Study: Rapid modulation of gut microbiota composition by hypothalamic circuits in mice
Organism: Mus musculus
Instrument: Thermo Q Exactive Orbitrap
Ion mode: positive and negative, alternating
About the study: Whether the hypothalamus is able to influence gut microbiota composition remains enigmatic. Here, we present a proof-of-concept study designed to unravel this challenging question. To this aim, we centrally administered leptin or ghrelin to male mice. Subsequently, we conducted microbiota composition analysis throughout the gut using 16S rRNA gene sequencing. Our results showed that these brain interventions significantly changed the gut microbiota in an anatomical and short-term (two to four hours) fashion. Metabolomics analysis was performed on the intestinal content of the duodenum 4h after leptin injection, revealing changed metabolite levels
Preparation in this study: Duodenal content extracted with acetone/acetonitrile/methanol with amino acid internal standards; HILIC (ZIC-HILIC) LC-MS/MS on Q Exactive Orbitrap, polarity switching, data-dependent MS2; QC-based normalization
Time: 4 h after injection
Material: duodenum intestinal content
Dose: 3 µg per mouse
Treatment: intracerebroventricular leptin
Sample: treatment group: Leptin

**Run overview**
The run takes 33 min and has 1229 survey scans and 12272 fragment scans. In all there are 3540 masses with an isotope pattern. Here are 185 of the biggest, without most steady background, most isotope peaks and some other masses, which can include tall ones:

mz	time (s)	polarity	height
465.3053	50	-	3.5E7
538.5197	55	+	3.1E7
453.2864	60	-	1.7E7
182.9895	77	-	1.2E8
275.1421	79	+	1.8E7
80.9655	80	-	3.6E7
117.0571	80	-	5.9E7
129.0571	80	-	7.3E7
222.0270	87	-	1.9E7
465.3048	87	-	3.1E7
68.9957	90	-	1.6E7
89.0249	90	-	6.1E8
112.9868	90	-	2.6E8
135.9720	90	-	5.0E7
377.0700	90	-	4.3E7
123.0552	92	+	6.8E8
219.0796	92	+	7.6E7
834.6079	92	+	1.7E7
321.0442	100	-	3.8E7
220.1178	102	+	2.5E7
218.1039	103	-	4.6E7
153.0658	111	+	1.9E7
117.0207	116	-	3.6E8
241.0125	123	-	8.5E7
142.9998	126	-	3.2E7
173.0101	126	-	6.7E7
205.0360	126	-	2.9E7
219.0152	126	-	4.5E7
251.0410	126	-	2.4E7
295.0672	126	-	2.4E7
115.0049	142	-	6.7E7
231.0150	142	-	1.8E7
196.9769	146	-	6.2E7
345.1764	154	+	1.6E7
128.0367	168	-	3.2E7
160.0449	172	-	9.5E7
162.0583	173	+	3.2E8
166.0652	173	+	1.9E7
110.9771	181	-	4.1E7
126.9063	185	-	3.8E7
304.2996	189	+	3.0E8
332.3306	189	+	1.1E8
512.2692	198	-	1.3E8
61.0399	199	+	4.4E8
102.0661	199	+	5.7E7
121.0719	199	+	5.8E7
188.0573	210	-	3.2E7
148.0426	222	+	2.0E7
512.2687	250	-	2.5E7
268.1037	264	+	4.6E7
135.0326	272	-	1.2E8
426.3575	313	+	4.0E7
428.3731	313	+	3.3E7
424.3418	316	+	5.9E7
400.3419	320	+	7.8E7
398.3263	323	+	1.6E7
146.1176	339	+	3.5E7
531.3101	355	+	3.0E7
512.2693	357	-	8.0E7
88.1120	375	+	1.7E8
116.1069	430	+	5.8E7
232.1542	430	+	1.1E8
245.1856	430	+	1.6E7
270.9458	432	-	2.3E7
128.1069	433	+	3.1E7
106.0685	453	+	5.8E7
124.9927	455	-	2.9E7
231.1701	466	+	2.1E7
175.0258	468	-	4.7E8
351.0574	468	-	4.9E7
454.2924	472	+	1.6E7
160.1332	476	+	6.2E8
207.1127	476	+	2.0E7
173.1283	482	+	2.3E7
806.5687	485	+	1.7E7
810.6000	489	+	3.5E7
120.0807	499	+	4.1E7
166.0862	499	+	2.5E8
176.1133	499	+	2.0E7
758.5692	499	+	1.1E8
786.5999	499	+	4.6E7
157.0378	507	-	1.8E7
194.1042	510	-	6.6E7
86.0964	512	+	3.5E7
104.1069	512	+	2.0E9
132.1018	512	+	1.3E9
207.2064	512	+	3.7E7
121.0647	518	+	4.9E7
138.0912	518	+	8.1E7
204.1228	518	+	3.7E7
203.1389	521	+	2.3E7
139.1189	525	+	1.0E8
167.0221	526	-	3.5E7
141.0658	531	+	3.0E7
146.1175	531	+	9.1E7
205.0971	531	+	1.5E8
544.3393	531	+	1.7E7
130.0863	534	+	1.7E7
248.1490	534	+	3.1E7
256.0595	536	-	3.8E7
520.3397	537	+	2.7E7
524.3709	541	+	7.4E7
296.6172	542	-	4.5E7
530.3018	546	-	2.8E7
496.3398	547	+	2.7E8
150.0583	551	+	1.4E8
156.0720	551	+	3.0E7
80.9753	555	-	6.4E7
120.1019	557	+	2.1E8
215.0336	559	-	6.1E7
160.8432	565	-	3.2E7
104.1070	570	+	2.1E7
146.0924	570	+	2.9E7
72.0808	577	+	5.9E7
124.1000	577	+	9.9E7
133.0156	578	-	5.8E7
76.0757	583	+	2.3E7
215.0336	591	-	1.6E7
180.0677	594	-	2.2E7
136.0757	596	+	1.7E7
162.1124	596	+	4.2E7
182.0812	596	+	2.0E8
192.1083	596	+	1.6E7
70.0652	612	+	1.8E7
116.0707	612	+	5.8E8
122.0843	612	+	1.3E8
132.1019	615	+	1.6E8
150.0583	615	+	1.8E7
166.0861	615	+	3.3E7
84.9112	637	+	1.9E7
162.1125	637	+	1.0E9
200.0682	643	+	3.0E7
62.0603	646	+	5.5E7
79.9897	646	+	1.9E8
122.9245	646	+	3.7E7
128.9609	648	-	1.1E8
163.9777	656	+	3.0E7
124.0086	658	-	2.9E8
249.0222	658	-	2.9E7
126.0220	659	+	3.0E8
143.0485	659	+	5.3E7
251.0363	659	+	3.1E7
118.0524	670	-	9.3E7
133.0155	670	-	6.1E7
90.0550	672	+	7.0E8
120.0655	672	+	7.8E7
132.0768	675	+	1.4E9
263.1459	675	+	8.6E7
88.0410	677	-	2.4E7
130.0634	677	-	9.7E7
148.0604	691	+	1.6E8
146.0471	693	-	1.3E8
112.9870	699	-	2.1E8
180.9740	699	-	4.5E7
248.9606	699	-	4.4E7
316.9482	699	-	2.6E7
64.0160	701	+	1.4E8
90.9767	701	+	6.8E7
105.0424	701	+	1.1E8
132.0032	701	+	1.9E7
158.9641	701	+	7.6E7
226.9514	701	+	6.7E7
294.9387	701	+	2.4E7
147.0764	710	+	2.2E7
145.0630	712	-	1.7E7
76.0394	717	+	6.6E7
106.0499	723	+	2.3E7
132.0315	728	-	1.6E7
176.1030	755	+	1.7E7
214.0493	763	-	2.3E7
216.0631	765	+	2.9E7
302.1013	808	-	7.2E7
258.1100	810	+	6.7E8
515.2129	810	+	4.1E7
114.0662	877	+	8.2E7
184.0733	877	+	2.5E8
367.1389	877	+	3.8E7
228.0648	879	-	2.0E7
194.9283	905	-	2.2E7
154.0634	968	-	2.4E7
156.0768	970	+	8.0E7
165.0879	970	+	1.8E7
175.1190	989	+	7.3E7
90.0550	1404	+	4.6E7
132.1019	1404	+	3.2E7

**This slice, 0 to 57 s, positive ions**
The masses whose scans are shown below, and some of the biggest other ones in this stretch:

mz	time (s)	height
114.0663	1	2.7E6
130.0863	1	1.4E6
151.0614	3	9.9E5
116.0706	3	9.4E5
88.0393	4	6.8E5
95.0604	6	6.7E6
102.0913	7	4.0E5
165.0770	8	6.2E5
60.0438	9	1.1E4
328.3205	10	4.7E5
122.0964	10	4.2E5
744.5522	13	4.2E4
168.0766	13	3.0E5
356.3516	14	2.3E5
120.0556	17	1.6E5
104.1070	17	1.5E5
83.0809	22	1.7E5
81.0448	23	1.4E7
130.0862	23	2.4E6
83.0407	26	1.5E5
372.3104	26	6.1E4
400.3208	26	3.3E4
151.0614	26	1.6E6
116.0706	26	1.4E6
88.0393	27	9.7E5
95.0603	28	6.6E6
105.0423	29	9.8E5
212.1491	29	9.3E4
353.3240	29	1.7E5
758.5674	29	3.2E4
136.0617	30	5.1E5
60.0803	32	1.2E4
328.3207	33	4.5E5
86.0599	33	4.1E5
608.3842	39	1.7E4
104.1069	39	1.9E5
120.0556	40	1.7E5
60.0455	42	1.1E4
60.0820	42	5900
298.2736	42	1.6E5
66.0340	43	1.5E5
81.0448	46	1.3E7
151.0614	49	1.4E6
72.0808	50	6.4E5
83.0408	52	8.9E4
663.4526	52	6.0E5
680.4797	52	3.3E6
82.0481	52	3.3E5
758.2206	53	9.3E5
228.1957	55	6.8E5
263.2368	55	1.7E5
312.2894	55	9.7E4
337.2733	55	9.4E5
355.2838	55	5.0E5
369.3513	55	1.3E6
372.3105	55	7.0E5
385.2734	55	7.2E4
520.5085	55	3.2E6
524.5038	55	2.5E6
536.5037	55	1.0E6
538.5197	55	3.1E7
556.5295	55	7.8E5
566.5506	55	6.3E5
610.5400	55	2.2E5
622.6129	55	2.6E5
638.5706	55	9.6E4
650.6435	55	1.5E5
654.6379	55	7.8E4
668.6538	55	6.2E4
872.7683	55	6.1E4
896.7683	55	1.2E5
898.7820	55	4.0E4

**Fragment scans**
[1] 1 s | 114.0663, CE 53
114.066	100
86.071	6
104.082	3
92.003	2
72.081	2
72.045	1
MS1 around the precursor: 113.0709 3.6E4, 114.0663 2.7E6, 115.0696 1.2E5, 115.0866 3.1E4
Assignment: Ion C4H8N3O+, likely [M+H]+ of C4H7N3O; structure open.
Chance of each structure:
- Creatinine, CN1CC(=O)NC1=N as [M+H]+, p=18%
- Creatine, CN(CC(=O)O)C(=N)N as [M+H-H2O]+, p=14%
- not listed, p=68%
Peaks:
- 114.066 C4H8N3O+ precursor
- 86.071 C3H8N3+ (loss of CO)
- 72.045 C3H6NO+ (loss of CH2N2)

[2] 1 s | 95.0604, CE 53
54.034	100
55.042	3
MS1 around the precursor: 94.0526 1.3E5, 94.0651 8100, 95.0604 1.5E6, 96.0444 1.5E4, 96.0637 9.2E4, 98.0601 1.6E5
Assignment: Ion formula C5H7N2+; adduct and structure open.
Peaks:
- 54.034 C3H4N+ (loss of C2H3N)

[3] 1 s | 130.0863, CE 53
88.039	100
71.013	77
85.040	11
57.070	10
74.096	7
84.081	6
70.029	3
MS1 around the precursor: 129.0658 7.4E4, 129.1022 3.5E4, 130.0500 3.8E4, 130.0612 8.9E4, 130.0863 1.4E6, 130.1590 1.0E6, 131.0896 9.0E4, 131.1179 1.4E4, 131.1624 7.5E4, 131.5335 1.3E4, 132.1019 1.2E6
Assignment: Ion C6H12NO2+, likely [M+H]+ of C6H11NO2; structure open.
Chance of each structure for C6H11NO2 [M+H]+:
- CC(C)NC(=O)C=CO (in silico), p=9%
- 3-propoxyprop-2-enamide, CCCOC=CC(N)=O, p=3%
- 3-hydroxy-N-propylprop-2-enamide, CCCNC(=O)C=CO, p=3%
- not listed, p=85%
Peaks:
- 88.039 C3H6NO2+ (loss of C3H6)
- 84.081 C5H10N+ (loss of CH2O2)
- 74.096 C4H12N+ (loss of C2O2)
- 71.013 C3H3O2+ (loss of C3H9N)
- 57.070 C4H9+ (loss of C2H3NO2)

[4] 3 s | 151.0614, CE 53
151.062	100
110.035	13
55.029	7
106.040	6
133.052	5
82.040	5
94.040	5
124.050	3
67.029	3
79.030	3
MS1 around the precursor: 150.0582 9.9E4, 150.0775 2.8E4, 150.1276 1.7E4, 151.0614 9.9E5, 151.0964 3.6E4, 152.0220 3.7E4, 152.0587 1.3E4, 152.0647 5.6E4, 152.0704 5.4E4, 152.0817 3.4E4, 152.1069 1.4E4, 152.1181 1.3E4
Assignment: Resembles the [M+H]+ spectrum of Hypoxanthine (O=c1[nH]cnc2[nH]cnc12, m/z 137.0458); the precursor differs by +CH2. Likely C6H6N4O, observed as [M+H]+. The formula is firmer than the structure.
Peaks:
- 151.062 C6H7N4O+ precursor
- 133.052 C6H5N4+ (loss of H2O)
- 124.050 C5H6N3O+ (loss of HCN)
- 110.035 C4H4N3O+ (loss of C2H3N)
- 106.040 C5H4N3+ (loss of CH3NO)
- 94.040 C4H4N3+ (loss of C2H3NO)
- 82.040 C3H4N3+ (loss of C3H3NO)
- 79.030 C4H3N2+ (loss of C2H4N2O)
- 67.029 C3H3N2+ (loss of C3H4N2O)
- 55.029 C2H3N2+ (loss of C4H4N2O)

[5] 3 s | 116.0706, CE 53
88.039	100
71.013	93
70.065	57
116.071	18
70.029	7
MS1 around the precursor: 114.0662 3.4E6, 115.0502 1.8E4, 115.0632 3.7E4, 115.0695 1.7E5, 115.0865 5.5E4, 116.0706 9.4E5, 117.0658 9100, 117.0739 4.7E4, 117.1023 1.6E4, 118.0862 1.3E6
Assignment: Ion C5H10NO2+, likely [M+H]+ of C5H9NO2; structure open.
Peaks:
- 116.071 C5H10NO2+ precursor
- 88.039 C3H6NO2+ (loss of C2H4)
- 71.013 C3H3O2+ (loss of C2H7N)
- 70.065 C4H8N+ (loss of CH2O2)
- 70.029 C3H4NO+ (loss of C2H6O)

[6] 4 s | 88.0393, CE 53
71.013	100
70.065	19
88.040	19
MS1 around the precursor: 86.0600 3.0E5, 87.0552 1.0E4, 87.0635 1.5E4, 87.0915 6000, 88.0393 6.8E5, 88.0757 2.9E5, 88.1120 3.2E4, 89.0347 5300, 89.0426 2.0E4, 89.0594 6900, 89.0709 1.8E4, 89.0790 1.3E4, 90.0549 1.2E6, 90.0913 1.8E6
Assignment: Ion formula C3H6NO2+; adduct and structure open.
Peaks:
- 88.040 C3H6NO2+ precursor
- 71.013 C3H3O2+ (loss of NH3)

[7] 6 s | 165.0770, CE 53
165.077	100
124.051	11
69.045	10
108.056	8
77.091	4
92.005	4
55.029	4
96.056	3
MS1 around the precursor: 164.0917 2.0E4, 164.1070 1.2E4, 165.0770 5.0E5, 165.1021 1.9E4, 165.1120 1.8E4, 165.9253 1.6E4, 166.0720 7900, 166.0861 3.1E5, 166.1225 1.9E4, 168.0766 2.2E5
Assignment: Ion formula C7H9N4O+; adduct and structure open. Class: Imidazopyrimidines.
Peaks:
- 165.077 C7H9N4O+ precursor
- 124.051 C5H6N3O+ (loss of C2H3N)
- 108.056 C5H6N3+ (loss of C2H3NO)
- 96.056 C4H6N3+ (loss of C3H3NO)
- 69.045 C3H5N2+ (loss of C4H4N2O)
- 55.029 C2H3N2+

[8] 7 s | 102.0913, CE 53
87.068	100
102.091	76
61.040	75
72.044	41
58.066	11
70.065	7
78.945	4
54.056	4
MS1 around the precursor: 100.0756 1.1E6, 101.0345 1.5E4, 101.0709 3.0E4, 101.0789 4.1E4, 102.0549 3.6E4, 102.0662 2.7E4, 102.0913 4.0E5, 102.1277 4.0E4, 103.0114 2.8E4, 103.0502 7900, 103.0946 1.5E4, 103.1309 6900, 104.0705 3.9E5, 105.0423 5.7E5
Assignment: Ion formula C5H12NO+; adduct and structure open.
Peaks:
- 102.091 C5H12NO+ precursor
- 72.044 C3H6NO+ (loss of C2H6)
- 70.065 C4H8N+ (loss of CH4O)
- 58.066 C3H8N+ (loss of C2H4O)

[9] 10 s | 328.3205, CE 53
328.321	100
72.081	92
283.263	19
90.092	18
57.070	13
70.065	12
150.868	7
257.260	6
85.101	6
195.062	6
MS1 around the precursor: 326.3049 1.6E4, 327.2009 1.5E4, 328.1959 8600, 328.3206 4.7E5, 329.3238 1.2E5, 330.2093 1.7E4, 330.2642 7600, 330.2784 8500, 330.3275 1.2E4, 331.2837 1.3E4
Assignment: Ion C20H42NO2+, likely [M+H]+ of C20H41NO2; structure open. Class: Fatty Acyls.
Chance of each structure for C20H41NO2 [M+H]+:
- 2-(dimethylamino)ethyl hexadecanoate, CCCCCCCCCCCCCCCC(=O)OCCN(C)C, p=16%
- 1-(dimethylamino)ethyl hexadecanoate, CCCCCCCCCCCCCCCC(=O)OC(C)N(C)C, p=9%
- not listed, p=75%
Peaks:
- 328.321 C20H42NO2+ precursor
- 283.263 C18H35O2+ (loss of C2H7N)
- 90.092 C4H12NO+
- 85.101 C6H13+
- 72.081 C4H10N+
- 70.065 C4H8N+
- 57.070 C4H9+

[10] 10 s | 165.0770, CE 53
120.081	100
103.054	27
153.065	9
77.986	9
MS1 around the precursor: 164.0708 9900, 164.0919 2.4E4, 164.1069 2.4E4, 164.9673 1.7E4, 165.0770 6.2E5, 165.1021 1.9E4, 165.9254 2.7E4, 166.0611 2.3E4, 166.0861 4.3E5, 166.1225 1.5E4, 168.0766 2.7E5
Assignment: Ion formula C7H9N4O+; adduct and structure open. A better scan would help confirm this. Much of the strong signal is not assigned to this ion.

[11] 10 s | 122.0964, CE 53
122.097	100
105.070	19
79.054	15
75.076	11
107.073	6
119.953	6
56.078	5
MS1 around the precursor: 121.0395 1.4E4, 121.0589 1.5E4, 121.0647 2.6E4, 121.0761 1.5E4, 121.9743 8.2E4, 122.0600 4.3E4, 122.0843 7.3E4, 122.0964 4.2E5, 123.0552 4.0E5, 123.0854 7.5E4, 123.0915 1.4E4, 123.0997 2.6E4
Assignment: Ion formula C8H12N+; adduct and structure open. Class: Benzene and substituted derivatives.
Peaks:
- 122.097 C8H12N+ precursor
- 105.070 C8H9+ (loss of NH3)
- 79.054 C6H7+ (loss of C2H5N)

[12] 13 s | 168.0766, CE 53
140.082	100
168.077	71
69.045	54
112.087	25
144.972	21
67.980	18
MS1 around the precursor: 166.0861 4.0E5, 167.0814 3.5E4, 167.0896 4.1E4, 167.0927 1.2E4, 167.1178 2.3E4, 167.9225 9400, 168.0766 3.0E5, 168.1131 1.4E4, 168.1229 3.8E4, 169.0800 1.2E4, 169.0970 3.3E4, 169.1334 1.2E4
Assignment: Ion formula C7H10N3O2+; adduct and structure open.
Peaks:
- 168.077 C7H10N3O2+ precursor
- 140.082 C6H10N3O+ (loss of CO)
- 112.087 C5H10N3+ (loss of C2O2)
- 69.045 C3H5N2+ (loss of C4H5NO2)

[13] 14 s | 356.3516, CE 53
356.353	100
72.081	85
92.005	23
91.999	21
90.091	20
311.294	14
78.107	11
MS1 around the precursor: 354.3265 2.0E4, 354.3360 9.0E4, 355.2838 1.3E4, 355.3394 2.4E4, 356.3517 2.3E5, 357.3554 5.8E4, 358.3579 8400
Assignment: Ion C22H46NO2+, likely [M+H]+ of C22H45NO2; structure open. Class: Fatty Acyls.
Chance of each structure for C22H45NO2 [M+H]+:
- 2-(dimethylamino)ethyl octadecanoate, CCCCCCCCCCCCCCCCCC(=O)OCCN(C)C, p=17%
- 1-(dimethylamino)ethyl octadecanoate, CCCCCCCCCCCCCCCCCC(=O)OC(C)N(C)C, p=8%
- not listed, p=75%
Peaks:
- 356.353 C22H46NO2+ precursor
- 90.091 C4H12NO+
- 72.081 C4H10N+

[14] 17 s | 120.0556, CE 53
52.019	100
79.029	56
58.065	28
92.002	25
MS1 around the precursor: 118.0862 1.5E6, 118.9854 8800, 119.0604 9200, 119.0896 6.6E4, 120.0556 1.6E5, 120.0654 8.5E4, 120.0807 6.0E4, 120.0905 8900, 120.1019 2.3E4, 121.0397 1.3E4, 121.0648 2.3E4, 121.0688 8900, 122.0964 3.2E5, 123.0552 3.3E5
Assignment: Ion formula C6H6N3+; adduct and structure open.
Peaks:
- 79.029 C4H3N2+ (loss of C2H3N)
- 52.019 C3H2N+ (loss of C3H4N2)

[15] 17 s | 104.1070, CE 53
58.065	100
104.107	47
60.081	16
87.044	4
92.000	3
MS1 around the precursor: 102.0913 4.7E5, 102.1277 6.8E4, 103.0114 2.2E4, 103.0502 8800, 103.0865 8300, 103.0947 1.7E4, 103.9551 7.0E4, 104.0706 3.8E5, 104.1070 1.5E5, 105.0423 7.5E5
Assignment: Ion formula C5H14NO+; adduct and structure open. Class: Organonitrogen compounds.
Peaks:
- 104.107 C5H14NO+ precursor
- 60.081 C3H10N+ (loss of C2H4O)
- 58.065 C3H8N+ (loss of C2H6O)

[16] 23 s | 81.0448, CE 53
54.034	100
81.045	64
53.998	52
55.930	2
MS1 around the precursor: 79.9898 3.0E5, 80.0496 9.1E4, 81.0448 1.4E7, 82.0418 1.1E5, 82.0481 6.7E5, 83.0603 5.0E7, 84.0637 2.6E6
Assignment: Ion formula C4H5N2+; adduct and structure open.
Chance of each structure for C4H4N2 [M+H]+:
- Pyrimidine, c1cncnc1, p=14%
- Pyrazine, c1cnccn1, p=7%
- Pyridazine, c1ccnnc1, p=3%
- not listed, p=76%
Peaks:
- 81.045 C4H5N2+ precursor
- 54.034 C3H4N+ (loss of HCN)

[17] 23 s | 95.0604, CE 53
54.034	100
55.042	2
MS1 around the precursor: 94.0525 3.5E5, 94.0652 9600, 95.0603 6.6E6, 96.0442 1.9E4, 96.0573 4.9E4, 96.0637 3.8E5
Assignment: Ion formula C5H7N2+; adduct and structure open.
Peaks:
- 54.034 C3H4N+ (loss of C2H3N)

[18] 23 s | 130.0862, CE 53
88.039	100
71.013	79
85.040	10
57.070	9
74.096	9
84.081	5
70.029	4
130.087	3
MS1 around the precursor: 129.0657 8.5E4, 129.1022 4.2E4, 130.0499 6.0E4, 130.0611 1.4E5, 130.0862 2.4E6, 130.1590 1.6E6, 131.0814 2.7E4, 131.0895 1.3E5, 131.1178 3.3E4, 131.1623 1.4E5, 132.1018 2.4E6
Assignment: Ion formula C6H12NO2+; adduct and structure open.
Peaks:
- 130.087 C6H12NO2+ precursor
- 88.039 C3H6NO2+ (loss of C3H6)
- 84.081 C5H10N+ (loss of CH2O2)
- 74.096 C4H12N+ (loss of C2O2)
- 71.013 C3H3O2+ (loss of C3H9N)
- 70.029 C3H4NO+ (loss of C3H8O)
- 57.070 C4H9+ (loss of C2H3NO2)

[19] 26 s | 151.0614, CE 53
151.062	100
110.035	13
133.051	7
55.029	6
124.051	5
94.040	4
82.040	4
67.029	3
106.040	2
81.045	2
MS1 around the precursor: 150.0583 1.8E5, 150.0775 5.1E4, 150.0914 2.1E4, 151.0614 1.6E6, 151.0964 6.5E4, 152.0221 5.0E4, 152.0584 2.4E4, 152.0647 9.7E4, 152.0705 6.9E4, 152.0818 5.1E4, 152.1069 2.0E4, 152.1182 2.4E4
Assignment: Level 3: related to the [M+H]+ ion of Hypoxanthine, O=c1[nH]cnc2[nH]cnc12, with +CH2 (+14.0157 Da). Likely C6H6N4O, observed as [M+H]+. Treat the relationship as a lead only.
Peaks:
- 151.062 C6H7N4O+ precursor
- 133.051 C6H5N4+ (loss of H2O)
- 124.051 C5H6N3O+ (loss of HCN)
- 110.035 C4H4N3O+ (loss of C2H3N)
- 106.040 C5H4N3+ (loss of CH3NO)
- 94.040 C4H4N3+ (loss of C2H3NO)
- 82.040 C3H4N3+ (loss of C3H3NO)
- 81.045 C4H5N2+ (loss of C2H2N2O)
- 67.029 C3H3N2+ (loss of C3H4N2O)
- 55.029 C2H3N2+ (loss of C4H4N2O)

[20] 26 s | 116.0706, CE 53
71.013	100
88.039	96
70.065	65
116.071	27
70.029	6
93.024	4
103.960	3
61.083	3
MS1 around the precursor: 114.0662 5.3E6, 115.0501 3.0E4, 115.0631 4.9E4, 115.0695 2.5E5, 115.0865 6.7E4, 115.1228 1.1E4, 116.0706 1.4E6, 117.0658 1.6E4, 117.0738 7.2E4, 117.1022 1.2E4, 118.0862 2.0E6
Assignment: Ion C5H10NO2+, likely [M+H]+ of C5H9NO2; structure open.
Peaks:
- 116.071 C5H10NO2+ precursor
- 88.039 C3H6NO2+ (loss of C2H4)
- 71.013 C3H3O2+ (loss of C2H7N)
- 70.065 C4H8N+ (loss of CH2O2)
- 70.029 C3H4NO+ (loss of C2H6O)

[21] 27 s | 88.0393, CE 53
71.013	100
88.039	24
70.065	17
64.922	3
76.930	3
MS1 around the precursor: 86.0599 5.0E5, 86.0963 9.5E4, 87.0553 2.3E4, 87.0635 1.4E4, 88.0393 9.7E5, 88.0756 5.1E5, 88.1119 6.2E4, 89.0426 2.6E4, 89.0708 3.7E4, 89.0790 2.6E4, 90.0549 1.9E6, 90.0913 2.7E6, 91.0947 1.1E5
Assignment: Ion formula C3H6NO2+; adduct and structure open.
Peaks:
- 88.039 C3H6NO2+ precursor
- 71.013 C3H3O2+ (loss of NH3)

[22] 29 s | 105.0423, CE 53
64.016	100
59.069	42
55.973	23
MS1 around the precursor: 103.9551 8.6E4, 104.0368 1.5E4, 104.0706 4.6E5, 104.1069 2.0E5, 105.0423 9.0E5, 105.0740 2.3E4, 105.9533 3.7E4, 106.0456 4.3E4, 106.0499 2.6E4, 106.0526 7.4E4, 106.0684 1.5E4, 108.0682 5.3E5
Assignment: Ion formula C4H6N2Na+; adduct and structure open. Another ion of the same compound would help confirm this.
Peaks:
- 64.016 C2H3NNa+ (loss of C2H3N)

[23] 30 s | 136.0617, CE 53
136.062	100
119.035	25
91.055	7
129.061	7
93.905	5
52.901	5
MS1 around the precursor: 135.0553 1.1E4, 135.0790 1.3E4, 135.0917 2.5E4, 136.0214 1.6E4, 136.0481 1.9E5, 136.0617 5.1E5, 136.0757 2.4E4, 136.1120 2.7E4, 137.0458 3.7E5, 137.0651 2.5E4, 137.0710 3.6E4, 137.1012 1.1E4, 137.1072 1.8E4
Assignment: Ion formula C5H6N5+; adduct and structure open.
Peaks:
- 136.062 C5H6N5+ precursor
- 119.035 C5H3N4+ (loss of NH3)

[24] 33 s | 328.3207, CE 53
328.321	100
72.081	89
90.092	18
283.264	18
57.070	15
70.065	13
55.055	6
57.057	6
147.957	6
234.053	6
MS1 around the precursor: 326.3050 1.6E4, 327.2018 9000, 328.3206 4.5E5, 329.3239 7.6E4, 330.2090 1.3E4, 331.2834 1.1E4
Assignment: Ion C20H42NO2+, likely [M+H]+ of C20H41NO2; structure open. Class: Fatty Acyls.
Chance of each structure for C20H41NO2 [M+H]+:
- 2-(dimethylamino)ethyl hexadecanoate, CCCCCCCCCCCCCCCC(=O)OCCN(C)C, p=16%
- 1-(dimethylamino)ethyl hexadecanoate, CCCCCCCCCCCCCCCC(=O)OC(C)N(C)C, p=9%
- not listed, p=75%
Peaks:
- 328.321 C20H42NO2+ precursor
- 283.264 C18H35O2+ (loss of C2H7N)
- 90.092 C4H12NO+
- 72.081 C4H10N+
- 70.065 C4H8N+
- 57.070 C4H9+
- 55.055 C4H7+

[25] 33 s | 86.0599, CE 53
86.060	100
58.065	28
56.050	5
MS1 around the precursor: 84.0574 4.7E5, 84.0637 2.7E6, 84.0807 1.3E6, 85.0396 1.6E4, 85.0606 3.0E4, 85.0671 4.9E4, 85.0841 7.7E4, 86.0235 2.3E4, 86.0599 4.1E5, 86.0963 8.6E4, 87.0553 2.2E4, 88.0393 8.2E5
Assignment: Ion formula C4H8NO+; adduct and structure open.
Peaks:
- 86.060 C4H8NO+ precursor
- 58.065 C3H8N+ (loss of CO)
- 56.050 C3H6N+ (loss of CH2O)

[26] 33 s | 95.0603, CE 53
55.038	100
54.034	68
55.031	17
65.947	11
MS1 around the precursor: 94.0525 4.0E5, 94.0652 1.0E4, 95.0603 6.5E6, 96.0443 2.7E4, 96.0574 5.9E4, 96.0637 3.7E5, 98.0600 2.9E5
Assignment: Ion formula C5H7N2+; adduct and structure open. Much of the strong signal is not assigned to this ion.

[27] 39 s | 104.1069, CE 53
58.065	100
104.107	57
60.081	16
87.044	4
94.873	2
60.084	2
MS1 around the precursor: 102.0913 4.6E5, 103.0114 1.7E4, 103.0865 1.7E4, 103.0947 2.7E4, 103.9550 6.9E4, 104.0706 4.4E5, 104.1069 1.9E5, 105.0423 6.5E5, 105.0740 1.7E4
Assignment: Ion formula C5H14NO+; adduct and structure open. Class: Organonitrogen compounds.
Peaks:
- 104.107 C5H14NO+ precursor
- 60.081 C3H10N+ (loss of C2H4O)
- 58.065 C3H8N+ (loss of C2H6O)

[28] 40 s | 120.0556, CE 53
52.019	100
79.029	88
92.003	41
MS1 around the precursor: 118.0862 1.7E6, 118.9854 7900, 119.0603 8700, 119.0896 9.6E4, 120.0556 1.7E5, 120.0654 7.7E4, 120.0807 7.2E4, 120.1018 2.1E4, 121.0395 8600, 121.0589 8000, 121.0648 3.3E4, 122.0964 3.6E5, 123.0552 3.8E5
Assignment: Ion formula C6H6N3+; adduct and structure open.
Peaks:
- 79.029 C4H3N2+ (loss of C2H3N)
- 52.019 C3H2N+ (loss of C3H4N2)

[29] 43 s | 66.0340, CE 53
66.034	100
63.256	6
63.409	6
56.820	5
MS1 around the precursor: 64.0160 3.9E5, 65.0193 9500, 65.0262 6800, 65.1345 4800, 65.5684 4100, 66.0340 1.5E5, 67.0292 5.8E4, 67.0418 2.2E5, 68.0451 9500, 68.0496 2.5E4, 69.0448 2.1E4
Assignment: Tentative composition C4H4N+. Another ion of the same compound would help confirm this.

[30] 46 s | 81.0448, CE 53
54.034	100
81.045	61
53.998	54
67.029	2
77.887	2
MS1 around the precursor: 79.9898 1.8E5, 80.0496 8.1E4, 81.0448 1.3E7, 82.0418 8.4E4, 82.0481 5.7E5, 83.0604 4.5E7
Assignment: Ion C4H5N2+, likely [M+H]+ of C4H4N2; structure open.
Peaks:
- 81.045 C4H5N2+ precursor
- 54.034 C3H4N+ (loss of HCN)

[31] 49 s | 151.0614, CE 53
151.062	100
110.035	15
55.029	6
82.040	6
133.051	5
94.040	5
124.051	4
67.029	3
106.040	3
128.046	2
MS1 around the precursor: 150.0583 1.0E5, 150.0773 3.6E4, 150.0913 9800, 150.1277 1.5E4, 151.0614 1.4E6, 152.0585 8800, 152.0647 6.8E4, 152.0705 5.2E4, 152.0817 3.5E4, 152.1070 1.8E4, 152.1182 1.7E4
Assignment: Ion formula C6H7N4O+; adduct and structure open. Class: Imidazopyrimidines.
Peaks:
- 151.062 C6H7N4O+ precursor
- 133.051 C6H5N4+ (loss of H2O)
- 124.051 C5H6N3O+ (loss of HCN)
- 110.035 C4H4N3O+ (loss of C2H3N)
- 106.040 C5H4N3+ (loss of CH3NO)
- 94.040 C4H4N3+ (loss of C2H3NO)
- 82.040 C3H4N3+ (loss of C3H3NO)
- 67.029 C3H3N2+ (loss of C3H4N2O)
- 55.029 C2H3N2+ (loss of C4H4N2O)

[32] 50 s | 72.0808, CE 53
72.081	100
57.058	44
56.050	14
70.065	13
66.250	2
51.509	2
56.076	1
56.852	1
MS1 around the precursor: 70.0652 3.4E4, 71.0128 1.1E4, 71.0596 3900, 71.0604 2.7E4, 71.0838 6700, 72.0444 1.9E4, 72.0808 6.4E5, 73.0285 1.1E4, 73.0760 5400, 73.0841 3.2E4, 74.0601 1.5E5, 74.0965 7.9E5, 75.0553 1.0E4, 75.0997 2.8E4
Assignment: Ion formula C4H10N+; adduct and structure open.
Peaks:
- 72.081 C4H10N+ precursor
- 56.050 C3H6N+ (loss of CH4)

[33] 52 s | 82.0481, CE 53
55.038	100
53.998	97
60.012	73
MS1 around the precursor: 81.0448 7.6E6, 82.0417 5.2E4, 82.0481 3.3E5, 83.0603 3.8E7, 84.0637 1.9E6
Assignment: Ion formula C4H5N2+; adduct and structure open. The selected precursor is its M+1 isotope peak.

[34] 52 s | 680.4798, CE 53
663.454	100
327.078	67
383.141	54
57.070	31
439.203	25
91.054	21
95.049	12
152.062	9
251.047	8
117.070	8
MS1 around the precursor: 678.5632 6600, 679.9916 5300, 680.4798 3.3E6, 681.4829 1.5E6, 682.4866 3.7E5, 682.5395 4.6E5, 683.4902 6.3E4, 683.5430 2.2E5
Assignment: Likely Tris(2,4-di-tert-butylphenyl)phosphate, CC(C)(C)c1ccc(OP(=O)(Oc2ccc(C(C)(C)C)cc2C(C)(C)C)Oc2ccc(C(C)(C)C)cc2C(C)(C)C)c(C(C)(C)C)c1 or a close isomer (C42H63O4P, [M+NH4]+). Class: Organic phosphoric acids and derivatives.
Chance of each structure for C42H63O4P [M+NH4]+:
- Tris(2,4-di-tert-butylphenyl)phosphate, CC(C)(C)c1ccc(OP(=O)(Oc2ccc(C(C)(C)C)cc2C(C)(C)C)Oc2ccc(C(C)(C)C)cc2C(C)(C)C)c(C(C)(C)C)c1, p=34%
- tris(3,5-ditert-butylphenyl) phosphate, CC(C)(C)c1cc(OP(=O)(Oc2cc(C(C)(C)C)cc(C(C)(C)C)c2)Oc2cc(C(C)(C)C)cc(C(C)(C)C)c2)cc(C(C)(C)C)c1, p=6%
- tris[4-(2,4,4-trimethylpentan-2-yl)phenyl] phosphate, CC(C)(C)CC(C)(C)c1ccc(OP(=O)(Oc2ccc(C(C)(C)CC(C)(C)C)cc2)Oc2ccc(C(C)(C)CC(C)(C)C)cc2)cc1, p=5%
- tris(3,4-ditert-butylphenyl) phosphate, CC(C)(C)c1ccc(OP(=O)(Oc2ccc(C(C)(C)C)c(C(C)(C)C)c2)Oc2ccc(C(C)(C)C)c(C(C)(C)C)c2)cc1C(C)(C)C, p=3%
- not listed, p=52%
Peaks:
- 663.454 C42H64O4P+ (loss of NH3)
- 439.203 C26H32O4P+
- 383.141 C22H24O4P+
- 327.078 C18H16O4P+
- 251.047 C12H12O4P+
- 117.070 C9H9+
- 95.049 C6H7O+
- 91.054 C7H7+
- 57.070 C4H9+

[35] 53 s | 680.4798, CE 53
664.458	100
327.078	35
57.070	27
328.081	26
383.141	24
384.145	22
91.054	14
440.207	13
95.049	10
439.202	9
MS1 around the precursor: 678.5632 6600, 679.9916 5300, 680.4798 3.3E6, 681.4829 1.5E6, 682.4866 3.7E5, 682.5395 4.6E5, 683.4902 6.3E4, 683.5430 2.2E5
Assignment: Tentative composition C42H67NO4P+.

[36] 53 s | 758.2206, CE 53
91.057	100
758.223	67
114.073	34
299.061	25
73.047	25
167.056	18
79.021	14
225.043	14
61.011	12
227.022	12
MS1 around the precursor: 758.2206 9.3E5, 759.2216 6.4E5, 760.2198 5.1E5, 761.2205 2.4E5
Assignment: Small ions: 167.056 C6H7N4O2+.

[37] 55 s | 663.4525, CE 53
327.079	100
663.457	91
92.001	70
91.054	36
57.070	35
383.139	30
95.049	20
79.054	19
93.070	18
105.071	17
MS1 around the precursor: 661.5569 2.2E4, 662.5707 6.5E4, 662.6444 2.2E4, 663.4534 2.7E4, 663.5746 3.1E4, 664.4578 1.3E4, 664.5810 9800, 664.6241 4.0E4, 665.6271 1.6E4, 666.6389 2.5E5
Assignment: Elutes with scan 34, and together they fit one molecule, C42H63O4P, as [M+NH4]+ there and [M+H]+ here. That would make the ion C42H64O4P+.
Chance of each structure for C42H63O4P [M+H]+:
- Tris(2,4-di-tert-butylphenyl)phosphate, CC(C)(C)c1ccc(OP(=O)(Oc2ccc(C(C)(C)C)cc2C(C)(C)C)Oc2ccc(C(C)(C)C)cc2C(C)(C)C)c(C(C)(C)C)c1, p=20%
- tris(3,4-ditert-butylphenyl) phosphate, CC(C)(C)c1ccc(OP(=O)(Oc2ccc(C(C)(C)C)c(C(C)(C)C)c2)Oc2ccc(C(C)(C)C)c(C(C)(C)C)c2)cc1C(C)(C)C, p=3%
- tris[4-(2,4,4-trimethylpentan-2-yl)phenyl] phosphate, CC(C)(C)CC(C)(C)c1ccc(OP(=O)(Oc2ccc(C(C)(C)CC(C)(C)C)cc2)Oc2ccc(C(C)(C)CC(C)(C)C)cc2)cc1, p=3%
- not listed, p=74%
Peaks:
- 663.457 C42H64O4P+ precursor
- 327.079 C18H16O4P+
- 105.071 C8H9+
- 95.049 C6H7O+
- 93.070 C7H9+
- 91.054 C7H7+
- 79.054 C6H7+
- 57.070 C4H9+

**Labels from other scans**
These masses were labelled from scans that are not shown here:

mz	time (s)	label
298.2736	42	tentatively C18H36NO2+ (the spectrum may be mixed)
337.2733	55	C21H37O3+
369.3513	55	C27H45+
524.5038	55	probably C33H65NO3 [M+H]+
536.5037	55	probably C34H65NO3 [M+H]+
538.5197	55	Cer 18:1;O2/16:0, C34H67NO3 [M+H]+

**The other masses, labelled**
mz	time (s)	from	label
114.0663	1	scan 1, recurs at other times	probably C4H7N3O [M+H]+ (perhaps background, or a peak's tail)
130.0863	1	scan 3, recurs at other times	probably C6H11NO2 [M+H]+ (perhaps background, or a peak's tail)
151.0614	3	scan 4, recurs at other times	probably C6H6N4O [M+H]+ (perhaps background, or a peak's tail)
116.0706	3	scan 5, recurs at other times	probably C5H9NO2 [M+H]+ (perhaps background, or a peak's tail)
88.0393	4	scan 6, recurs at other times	C3H6NO2+ (perhaps background, or a peak's tail)
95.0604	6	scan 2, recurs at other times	C5H7N2+ (perhaps background, or a peak's tail)
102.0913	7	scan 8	C5H12NO+
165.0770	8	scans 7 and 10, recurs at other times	C7H9N4O+ (perhaps background, or a peak's tail)
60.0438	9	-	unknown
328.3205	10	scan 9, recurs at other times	probably C20H41NO2 [M+H]+ (perhaps background, or a peak's tail)
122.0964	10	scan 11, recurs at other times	C8H12N+ (perhaps background, or a peak's tail)
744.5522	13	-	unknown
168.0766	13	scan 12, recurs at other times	C7H10N3O2+ (perhaps background, or a peak's tail)
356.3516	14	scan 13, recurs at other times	probably C22H45NO2 [M+H]+ (perhaps background, or a peak's tail)
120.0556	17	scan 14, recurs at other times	C6H6N3+ (perhaps background, or a peak's tail)
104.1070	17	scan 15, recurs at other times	C5H14NO+ (perhaps background, or a peak's tail)
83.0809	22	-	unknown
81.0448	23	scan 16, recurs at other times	C4H5N2+ (perhaps background, or a peak's tail)
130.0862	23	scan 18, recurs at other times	C6H12NO2+ (perhaps background, or a peak's tail)
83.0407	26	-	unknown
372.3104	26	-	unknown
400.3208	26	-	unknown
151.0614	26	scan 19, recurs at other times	probably C6H6N4O [M+H]+ (perhaps background, or a peak's tail)
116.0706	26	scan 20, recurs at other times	probably C5H9NO2 [M+H]+ (perhaps background, or a peak's tail)
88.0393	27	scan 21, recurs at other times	C3H6NO2+ (perhaps background, or a peak's tail)
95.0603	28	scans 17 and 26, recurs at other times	C5H7N2+ (perhaps background, or a peak's tail)
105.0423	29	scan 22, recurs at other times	probably C4H6N2Na+ (perhaps background, or a peak's tail)
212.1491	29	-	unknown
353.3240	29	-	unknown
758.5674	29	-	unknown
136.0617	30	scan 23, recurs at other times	C5H6N5+ (perhaps background, or a peak's tail)
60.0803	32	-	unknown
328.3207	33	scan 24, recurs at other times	probably C20H41NO2 [M+H]+ (perhaps background, or a peak's tail)
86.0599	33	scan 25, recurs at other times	C4H8NO+ (perhaps background, or a peak's tail)
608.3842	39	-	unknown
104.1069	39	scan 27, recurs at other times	C5H14NO+ (perhaps background, or a peak's tail)
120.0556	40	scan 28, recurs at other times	C6H6N3+ (perhaps background, or a peak's tail)
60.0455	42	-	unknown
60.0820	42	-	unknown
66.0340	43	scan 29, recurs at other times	tentatively C4H4N+ (perhaps background, or a peak's tail)
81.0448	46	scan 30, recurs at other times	probably C4H4N2 [M+H]+ (perhaps background, or a peak's tail)
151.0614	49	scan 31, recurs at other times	C6H7N4O+ (perhaps background, or a peak's tail)
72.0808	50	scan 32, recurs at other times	C4H10N+ (perhaps background, or a peak's tail)
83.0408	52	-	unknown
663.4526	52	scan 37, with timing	probably [M+H]+ of the molecule that gives 680.4797 (likely Tris(2,4-di-tert-butylphenyl)phosphate or an isomer), usually a lab contaminant
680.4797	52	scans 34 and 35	likely Tris(2,4-di-tert-butylphenyl)phosphate or an isomer, C42H63O4P [M+NH4]+, usually a lab contaminant
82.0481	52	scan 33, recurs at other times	perhaps an isotope peak of C4H5N2+ (perhaps background, or a peak's tail)
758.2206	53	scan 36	unknown
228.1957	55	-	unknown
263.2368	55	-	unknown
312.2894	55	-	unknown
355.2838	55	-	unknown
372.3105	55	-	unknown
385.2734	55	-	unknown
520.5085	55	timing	probably [M+H-H2O]+ of the molecule that gives 538.5197 (Cer 18:1;O2/16:0)
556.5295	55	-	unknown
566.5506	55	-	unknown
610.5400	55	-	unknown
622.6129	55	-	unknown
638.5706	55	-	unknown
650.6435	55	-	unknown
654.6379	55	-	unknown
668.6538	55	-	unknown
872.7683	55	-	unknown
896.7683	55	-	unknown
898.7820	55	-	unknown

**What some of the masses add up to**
- At 52 s, 2 masses probably come from one molecule, likely Tris(2,4-di-tert-butylphenyl)phosphate or an isomer (C42H63O4P), usually a lab contaminant: 680.4797 [M+NH4]+ and 663.4526 [M+H]+.
- At 55 s, 2 masses probably come from one molecule, Cer 18:1;O2/16:0 (C34H67NO3): 538.5197 [M+H]+ and 520.5085 [M+H-H2O]+.